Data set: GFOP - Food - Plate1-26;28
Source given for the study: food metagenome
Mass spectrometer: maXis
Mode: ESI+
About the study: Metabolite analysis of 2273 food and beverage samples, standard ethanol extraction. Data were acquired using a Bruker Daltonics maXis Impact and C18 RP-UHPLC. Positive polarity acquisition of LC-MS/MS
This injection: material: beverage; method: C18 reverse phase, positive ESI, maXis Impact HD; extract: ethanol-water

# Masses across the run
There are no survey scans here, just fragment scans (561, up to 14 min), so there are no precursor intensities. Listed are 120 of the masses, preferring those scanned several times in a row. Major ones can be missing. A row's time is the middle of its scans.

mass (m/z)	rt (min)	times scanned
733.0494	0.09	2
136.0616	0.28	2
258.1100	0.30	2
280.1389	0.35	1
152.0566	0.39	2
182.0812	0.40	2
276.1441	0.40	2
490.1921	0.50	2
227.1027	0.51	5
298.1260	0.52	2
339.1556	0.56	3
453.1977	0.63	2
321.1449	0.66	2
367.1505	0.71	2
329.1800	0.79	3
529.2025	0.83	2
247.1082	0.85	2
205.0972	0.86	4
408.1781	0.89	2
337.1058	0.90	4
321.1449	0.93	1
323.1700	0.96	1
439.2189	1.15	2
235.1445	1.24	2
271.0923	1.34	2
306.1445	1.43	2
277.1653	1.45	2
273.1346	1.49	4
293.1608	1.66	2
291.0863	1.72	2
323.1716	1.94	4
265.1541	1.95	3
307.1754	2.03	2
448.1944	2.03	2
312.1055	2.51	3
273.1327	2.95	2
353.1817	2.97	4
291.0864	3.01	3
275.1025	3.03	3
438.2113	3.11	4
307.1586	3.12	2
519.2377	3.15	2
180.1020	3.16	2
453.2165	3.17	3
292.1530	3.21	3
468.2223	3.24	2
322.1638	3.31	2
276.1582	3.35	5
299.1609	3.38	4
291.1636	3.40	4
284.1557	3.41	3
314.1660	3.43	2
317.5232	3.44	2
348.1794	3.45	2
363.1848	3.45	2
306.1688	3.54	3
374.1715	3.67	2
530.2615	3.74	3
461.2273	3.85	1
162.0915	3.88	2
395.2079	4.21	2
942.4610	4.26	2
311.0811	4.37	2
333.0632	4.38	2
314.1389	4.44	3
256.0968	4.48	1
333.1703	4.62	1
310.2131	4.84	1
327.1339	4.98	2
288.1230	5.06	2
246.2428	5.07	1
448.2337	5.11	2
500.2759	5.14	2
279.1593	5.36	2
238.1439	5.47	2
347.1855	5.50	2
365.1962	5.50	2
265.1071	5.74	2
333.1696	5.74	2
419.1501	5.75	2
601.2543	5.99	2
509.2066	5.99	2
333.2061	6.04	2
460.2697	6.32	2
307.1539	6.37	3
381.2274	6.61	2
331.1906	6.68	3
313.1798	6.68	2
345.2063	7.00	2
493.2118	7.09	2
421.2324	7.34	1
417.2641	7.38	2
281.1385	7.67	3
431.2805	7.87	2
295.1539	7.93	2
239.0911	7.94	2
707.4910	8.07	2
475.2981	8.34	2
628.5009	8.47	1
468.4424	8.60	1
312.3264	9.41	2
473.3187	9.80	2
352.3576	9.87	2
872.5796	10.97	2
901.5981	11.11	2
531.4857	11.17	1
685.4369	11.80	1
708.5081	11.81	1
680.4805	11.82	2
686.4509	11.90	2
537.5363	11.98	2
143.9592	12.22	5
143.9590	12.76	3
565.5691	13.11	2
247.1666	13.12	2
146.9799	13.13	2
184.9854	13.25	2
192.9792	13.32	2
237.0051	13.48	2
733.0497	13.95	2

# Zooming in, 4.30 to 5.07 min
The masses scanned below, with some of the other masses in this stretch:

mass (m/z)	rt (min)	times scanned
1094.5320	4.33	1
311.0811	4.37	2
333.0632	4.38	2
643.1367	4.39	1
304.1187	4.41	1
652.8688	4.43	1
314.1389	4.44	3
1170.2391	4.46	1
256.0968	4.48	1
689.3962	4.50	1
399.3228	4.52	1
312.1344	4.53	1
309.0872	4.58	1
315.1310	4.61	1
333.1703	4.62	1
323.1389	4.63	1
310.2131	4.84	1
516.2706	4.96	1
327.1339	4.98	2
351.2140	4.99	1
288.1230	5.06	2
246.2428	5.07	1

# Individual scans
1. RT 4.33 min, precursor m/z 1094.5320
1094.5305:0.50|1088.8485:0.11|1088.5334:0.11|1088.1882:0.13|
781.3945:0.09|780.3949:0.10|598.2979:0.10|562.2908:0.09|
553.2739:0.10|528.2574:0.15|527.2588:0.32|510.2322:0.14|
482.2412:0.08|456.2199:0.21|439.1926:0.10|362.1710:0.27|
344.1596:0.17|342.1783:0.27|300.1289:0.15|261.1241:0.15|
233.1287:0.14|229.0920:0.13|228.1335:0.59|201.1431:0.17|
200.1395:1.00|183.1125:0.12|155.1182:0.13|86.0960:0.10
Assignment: Low-mass fragments fit 155.1182 C8H15N2O+, 86.0960 C5H12N+.

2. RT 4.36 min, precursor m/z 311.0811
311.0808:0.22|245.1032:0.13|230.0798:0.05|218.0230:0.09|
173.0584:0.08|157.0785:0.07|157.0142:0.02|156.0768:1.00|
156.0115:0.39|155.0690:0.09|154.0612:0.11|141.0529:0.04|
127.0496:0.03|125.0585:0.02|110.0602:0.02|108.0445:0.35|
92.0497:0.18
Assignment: Likely Sulfadimethoxine, COc1cc(NS(=O)(=O)c2ccc(N)cc2)nc(OC)n1 (C12H14N4O4S, [M+H]+). Class: Benzene and substituted derivatives.
Possible structures for C12H14N4O4S [M+H]+ (probability):
Sulfadimethoxine, COc1cc(NS(=O)(=O)c2ccc(N)cc2)nc(OC)n1, p=0.79
sulphamoprine, COc1cc(OC)nc(NS(=O)(=O)c2ccc(N)cc2)n1, p=0.09
Sulfadoxine, COc1ncnc(NS(=O)(=O)c2ccc(N)cc2)c1OC, p=0.05
something else, p=0.07
Peaks:
311.0808: C12H15N4O4S+ precursor
245.1032: C12H13N4O2+
218.0230: C6H8N3O4S+ from *S(=O)(=O)Nc1cc(OC)nc(OC)n1
156.0768: C6H10N3O2+ from *Nc1cc(OC)nc(OC)n1
156.0115: C6H6NO2S+ from *S(=O)(=O)c1ccc(N)cc1
154.0612: C6H8N3O2+ from *Nc1cc(OC)nc(OC)n1
108.0445: C6H6NO+
92.0497: C6H6N+ from *c1ccc(N)cc1

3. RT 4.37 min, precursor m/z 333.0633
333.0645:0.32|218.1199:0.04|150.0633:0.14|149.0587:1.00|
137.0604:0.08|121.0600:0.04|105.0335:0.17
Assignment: Comes out with scan 2, and together they fit one molecule, C12H14N4O4S, as [M+H]+ there and [M+Na]+ here. Likely Sulfadimethoxine, COc1cc(NS(=O)(=O)c2ccc(N)cc2)nc(OC)n1 (C12H14N4O4S, [M+Na]+). Class: Benzene and substituted derivatives. Another ion of the same compound would help confirm this.
Peaks:
333.0645: C12H14N4NaO4S+ precursor
149.0587: C9H9O2+
137.0604: C8H9O2+
121.0600: C3H9N2O3+
105.0335: C7H5O+

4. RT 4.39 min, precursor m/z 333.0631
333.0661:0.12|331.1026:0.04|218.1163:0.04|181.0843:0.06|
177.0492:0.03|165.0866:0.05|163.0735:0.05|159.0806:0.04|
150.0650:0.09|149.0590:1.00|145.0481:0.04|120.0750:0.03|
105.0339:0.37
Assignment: Elutes with scan 2, and together they fit one molecule, C12H14N4O4S, as [M+H]+ there and [M+Na]+ here. Likely Sulfadimethoxine, COc1cc(NS(=O)(=O)c2ccc(N)cc2)nc(OC)n1 (C12H14N4O4S, [M+Na]+). Class: Benzene and substituted derivatives. Another ion of the same compound would help confirm this.
Peaks:
333.0661: C12H14N4NaO4S+ precursor
163.0735: C8H12NaO2+
149.0590: C9H9O2+
145.0481: C5H6N4Na+
105.0339: C7H5O+

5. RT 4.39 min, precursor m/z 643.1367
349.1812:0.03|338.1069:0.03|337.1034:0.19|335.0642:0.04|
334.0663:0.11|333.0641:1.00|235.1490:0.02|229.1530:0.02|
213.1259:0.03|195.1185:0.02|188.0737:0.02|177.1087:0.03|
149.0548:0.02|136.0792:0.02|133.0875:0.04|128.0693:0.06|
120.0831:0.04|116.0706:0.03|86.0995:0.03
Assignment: Comes out with scan 2, and together they fit one molecule, C12H14N4O4S, as [M+H]+ there and [2M+Na]+ here. That would make the ion C24H28N8NaO8S2+.
Peaks:
120.0831: C5H14NS+

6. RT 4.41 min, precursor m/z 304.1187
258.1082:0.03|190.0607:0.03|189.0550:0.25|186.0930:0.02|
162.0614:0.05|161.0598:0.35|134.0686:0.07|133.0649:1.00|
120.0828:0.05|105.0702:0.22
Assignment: Ion formula probably C16H18NO5+.
Peaks:
189.0550: C11H9O3+
161.0598: C10H9O2+
133.0649: C9H9O+
105.0702: C8H9+

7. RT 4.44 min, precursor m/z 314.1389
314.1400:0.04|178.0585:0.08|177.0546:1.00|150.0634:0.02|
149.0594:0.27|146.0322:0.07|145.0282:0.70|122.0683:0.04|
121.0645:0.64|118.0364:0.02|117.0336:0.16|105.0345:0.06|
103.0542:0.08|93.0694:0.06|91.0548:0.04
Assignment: C18H19NO4, seen as [M+H]+. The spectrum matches feruloyltyramine, COc1cc(C=CC(=O)NCCc2ccc(O)cc2)ccc1O (MSI level 2).
Peaks:
314.1400: C18H20NO4+ precursor
177.0546: C10H9O3+ feruloyl acylium
149.0594: C9H9O2+ from *C=Cc1ccc(O)c(OC)c1
145.0282: C9H5O2+
121.0645: C8H9O+ from *CCc1ccc(O)cc1
117.0336: C8H5O+
103.0542: C8H7+
93.0694: C7H9+
91.0548: C7H7+ benzyl/tropylium

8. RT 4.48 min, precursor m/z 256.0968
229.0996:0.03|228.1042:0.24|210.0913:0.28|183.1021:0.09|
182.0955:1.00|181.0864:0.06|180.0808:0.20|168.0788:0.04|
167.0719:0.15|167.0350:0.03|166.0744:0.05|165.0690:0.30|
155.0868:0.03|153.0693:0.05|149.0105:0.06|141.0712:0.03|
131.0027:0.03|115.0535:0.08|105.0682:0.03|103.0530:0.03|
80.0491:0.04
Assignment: [M+H]+ of C15H13NO3; best candidate, uncertain: O=Cc1ccc2n1C(Cc1ccccc1)C(=O)OC2.
Possible structures for C15H13NO3 [M+H]+ (probability):
O=Cc1ccc2n1C(Cc1ccccc1)C(=O)OC2, p=0.63
O=C(O)Cc1cc2c([nH]1)C(=O)c1ccccc1CC2, p=0.04
something else, p=0.33
Peaks:
210.0913: C14H12NO+
182.0955: C13H12N+
180.0808: C13H10N+
167.0719: C12H9N+•
165.0690: C13H9+
153.0693: C12H9+
115.0535: C9H7+
80.0491: C5H6N+

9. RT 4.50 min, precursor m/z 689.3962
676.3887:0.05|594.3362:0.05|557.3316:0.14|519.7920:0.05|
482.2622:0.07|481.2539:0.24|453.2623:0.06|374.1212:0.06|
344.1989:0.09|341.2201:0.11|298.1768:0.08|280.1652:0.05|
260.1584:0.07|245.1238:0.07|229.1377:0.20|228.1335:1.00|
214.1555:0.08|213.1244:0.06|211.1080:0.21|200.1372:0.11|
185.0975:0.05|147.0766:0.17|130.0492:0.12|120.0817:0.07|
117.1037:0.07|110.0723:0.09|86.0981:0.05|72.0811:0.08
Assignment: Low-mass fragments fit 147.0766 C5H11N2O3+, 130.0492 C5H8NO3+, 72.0811 C4H10N+.

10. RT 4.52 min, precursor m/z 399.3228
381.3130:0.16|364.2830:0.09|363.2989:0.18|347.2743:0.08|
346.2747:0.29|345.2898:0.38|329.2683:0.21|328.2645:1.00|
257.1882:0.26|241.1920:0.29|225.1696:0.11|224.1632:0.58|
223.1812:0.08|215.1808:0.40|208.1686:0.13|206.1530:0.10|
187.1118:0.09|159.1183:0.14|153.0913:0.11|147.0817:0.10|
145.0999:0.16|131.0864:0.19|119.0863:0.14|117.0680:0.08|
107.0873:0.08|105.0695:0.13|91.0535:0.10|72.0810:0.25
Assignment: Ion C22H43N2O4+, likely [M+H]+ of C22H42N2O4; structure open.
Peaks:
364.2830: C22H38NO3+
363.2989: C22H39N2O2+
346.2747: C22H36NO2+
345.2898: C22H37N2O+
328.2645: C22H34NO+
223.1812: C13H23N2O+
208.1686: C13H22NO+
206.1530: C13H20NO+
187.1118: C13H15O+
153.0913: C9H13O2+
131.0864: C10H11+
119.0863: C9H11+
105.0695: C8H9+
91.0535: C7H7+
72.0810: C4H10N+

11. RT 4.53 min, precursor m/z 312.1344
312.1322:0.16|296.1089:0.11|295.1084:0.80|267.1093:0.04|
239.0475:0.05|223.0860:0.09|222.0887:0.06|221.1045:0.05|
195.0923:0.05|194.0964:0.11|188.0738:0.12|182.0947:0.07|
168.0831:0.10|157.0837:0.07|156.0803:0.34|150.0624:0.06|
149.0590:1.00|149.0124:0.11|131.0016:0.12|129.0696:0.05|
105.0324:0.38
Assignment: Ion formula C17H18N3O3+; adduct and structure open.
Peaks:
312.1322: C17H18N3O3+ precursor
295.1084: C17H15N2O3+
223.0860: C14H11N2O+
195.0923: C13H11N2+
194.0964: C14H12N+
156.0803: C11H10N+
149.0590: C9H9O2+
129.0696: C10H9+
105.0324: C5H3N3+•

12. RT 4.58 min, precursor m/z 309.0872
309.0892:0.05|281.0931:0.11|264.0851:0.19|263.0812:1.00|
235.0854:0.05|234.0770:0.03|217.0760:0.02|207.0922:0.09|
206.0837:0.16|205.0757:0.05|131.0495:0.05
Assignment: Likely Flazin, O=C(O)c1cc2c([nH]c3ccccc32)c(-c2ccc(CO)o2)n1 (C17H12N2O4, [M+H]+).
Possible structures for C17H12N2O4 [M+H]+ (probability):
Flazin, O=C(O)c1cc2c([nH]c3ccccc32)c(-c2ccc(CO)o2)n1, p=0.81
something else, p=0.19
Peaks:
309.0892: C17H13N2O4+ precursor
263.0812: C16H11N2O2+
235.0854: C15H11N2O+
207.0922: C14H11N2+
206.0837: C14H10N2+•
205.0757: C14H9N2+
131.0495: C9H7O+

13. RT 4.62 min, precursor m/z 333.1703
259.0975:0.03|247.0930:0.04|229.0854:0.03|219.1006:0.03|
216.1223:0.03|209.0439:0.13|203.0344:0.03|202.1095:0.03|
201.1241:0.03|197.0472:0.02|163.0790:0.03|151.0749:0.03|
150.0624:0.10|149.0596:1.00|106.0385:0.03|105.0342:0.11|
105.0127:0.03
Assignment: Candidate ion formulas, none certain: C19H25O5+, score 0.65. Top candidate: [M+H]+ of C19H24O5. Under C19H25O5+: peaks explained: 209.0439 C10H9O5+, 149.0596 C9H9O2+, 105.0342 C7H5O+.

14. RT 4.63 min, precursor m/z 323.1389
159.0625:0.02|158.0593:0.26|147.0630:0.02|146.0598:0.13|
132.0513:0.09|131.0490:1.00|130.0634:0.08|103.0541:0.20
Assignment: [M+H]+ of C19H18N2O3; best candidate, uncertain: O=C(C=Cc1ccccc1)NCCC1(O)C(=O)Nc2ccccc21.
Possible structures for C19H18N2O3 [M+H]+ (probability):
O=C(C=Cc1ccccc1)NCCC1(O)C(=O)Nc2ccccc21, p=0.68
something else, p=0.32
Peaks:
158.0593: C10H8NO+
146.0598: C9H8NO+
131.0490: C9H7O+
103.0541: C8H7+

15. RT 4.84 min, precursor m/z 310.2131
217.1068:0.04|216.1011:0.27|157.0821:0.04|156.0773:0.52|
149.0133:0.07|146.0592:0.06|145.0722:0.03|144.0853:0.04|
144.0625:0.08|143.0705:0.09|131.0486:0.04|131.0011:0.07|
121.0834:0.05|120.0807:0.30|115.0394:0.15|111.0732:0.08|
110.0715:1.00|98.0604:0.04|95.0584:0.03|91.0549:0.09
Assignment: C10:0 N-Acyl Histidine, C16H27N3O3, [M+H]+, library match (level 2). SMILES C(c1c[nH]cn1)C(NC(=O)CCCCCCCCC)C(=O)O.
Peaks:
156.0773: C6H10N3O2+ from *NC(Cc1c[nH]cn1)C(=O)O
146.0592: C9H8NO+
143.0705: C7H11O3+
131.0486: C9H7O+
120.0807: C8H10N+
115.0394: C5H7O3+
110.0715: C5H8N3+ histidine immonium
98.0604: C5H8NO+
91.0549: C7H7+

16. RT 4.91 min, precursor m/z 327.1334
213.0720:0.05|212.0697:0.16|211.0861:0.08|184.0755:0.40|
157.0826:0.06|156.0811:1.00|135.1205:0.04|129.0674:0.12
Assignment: Candidate ion formulas, none certain: C18H19N2O4+, score 0.41. Low-mass fragments fit 156.0811 C11H10N+.

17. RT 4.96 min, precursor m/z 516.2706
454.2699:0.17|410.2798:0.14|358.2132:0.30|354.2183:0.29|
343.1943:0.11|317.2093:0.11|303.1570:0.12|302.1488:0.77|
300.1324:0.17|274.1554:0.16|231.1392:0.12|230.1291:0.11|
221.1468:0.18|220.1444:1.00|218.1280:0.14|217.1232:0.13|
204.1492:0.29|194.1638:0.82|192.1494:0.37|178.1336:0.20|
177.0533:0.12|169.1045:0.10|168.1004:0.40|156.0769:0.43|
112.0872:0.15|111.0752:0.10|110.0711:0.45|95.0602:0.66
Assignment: Ion formula probably C27H38N3O7+.
Peaks:
454.2699: C26H36N3O4+
410.2798: C25H36N3O2+
358.2132: C20H28N3O3+
354.2183: C21H28N3O2+
317.2093: C18H27N3O2+•
303.1570: C16H21N3O3+•
302.1488: C16H20N3O3+
300.1324: C13H20N2O6+•
274.1554: C15H20N3O2+
230.1291: C13H16N3O+
220.1444: C12H18N3O+
218.1280: C12H16N3O+
204.1492: C12H18N3+
192.1494: C11H18N3+
178.1336: C10H16N3+
177.0533: C8H7N3O2+•
156.0769: C6H10N3O2+
112.0872: C5H10N3+
110.0711: C5H8N3+
95.0602: C5H7N2+

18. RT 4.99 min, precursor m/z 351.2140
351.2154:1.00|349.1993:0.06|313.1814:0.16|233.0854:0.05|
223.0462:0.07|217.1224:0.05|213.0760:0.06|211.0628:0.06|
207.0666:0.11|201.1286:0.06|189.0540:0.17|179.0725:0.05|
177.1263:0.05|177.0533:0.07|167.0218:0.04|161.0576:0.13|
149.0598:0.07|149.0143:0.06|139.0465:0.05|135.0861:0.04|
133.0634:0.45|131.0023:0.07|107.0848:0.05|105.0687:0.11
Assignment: Ion formula probably C18H32NaO5+. Another ion of the same compound would help confirm this.

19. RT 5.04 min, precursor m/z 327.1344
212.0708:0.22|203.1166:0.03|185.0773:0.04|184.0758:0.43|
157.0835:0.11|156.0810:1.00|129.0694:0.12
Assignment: Formula only (level 4): C18H18N2O4, [M+H]+.
Peaks:
212.0708: C13H10NO2+
184.0758: C12H10NO+
156.0810: C11H10N+
129.0694: C10H9+

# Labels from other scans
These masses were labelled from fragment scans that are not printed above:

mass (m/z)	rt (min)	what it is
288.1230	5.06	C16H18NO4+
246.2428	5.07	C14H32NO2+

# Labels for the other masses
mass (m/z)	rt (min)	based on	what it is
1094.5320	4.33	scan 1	no label
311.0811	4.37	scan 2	likely Sulfadimethoxine, C12H14N4O4S [M+H]+, often an added standard
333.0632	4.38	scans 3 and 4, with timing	probably [M+Na]+ of the molecule that gives 311.0811 (likely Sulfadimethoxine), often an added standard
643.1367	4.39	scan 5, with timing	probably [2M+Na]+ of the molecule that gives 311.0811 (likely Sulfadimethoxine), often an added standard
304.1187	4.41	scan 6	tentatively C16H18NO5+
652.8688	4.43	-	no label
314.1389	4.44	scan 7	putatively feruloyltyramine, C18H19NO4 [M+H]+
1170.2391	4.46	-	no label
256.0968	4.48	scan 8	tentatively O=Cc1ccc2n1C(Cc1ccccc1)C(=O)OC2, C15H13NO3 [M+H]+
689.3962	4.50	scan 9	no label
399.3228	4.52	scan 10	probably C22H42N2O4 [M+H]+
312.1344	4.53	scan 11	C17H18N3O3+
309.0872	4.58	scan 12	likely Flazin, C17H12N2O4 [M+H]+
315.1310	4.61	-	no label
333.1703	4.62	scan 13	no label
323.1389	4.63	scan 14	tentatively O=C(C=Cc1ccccc1)NCCC1(O)C(=O)Nc2ccccc21, C19H18N2O3 [M+H]+
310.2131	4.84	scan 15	putatively C10:0 N-Acyl Histidine, C16H27N3O3 [M+H]+
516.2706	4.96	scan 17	tentatively C27H38N3O7+
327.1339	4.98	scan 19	probably C18H18N2O4 [M+H]+
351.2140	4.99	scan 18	tentatively C18H32NaO5+

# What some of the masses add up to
- At 4.37 min, 3 masses probably come from one molecule, likely Sulfadimethoxine (C12H14N4O4S), often an added standard: 311.0811 [M+H]+, 333.0632 [M+Na]+ and 643.1367 [2M+Na]+.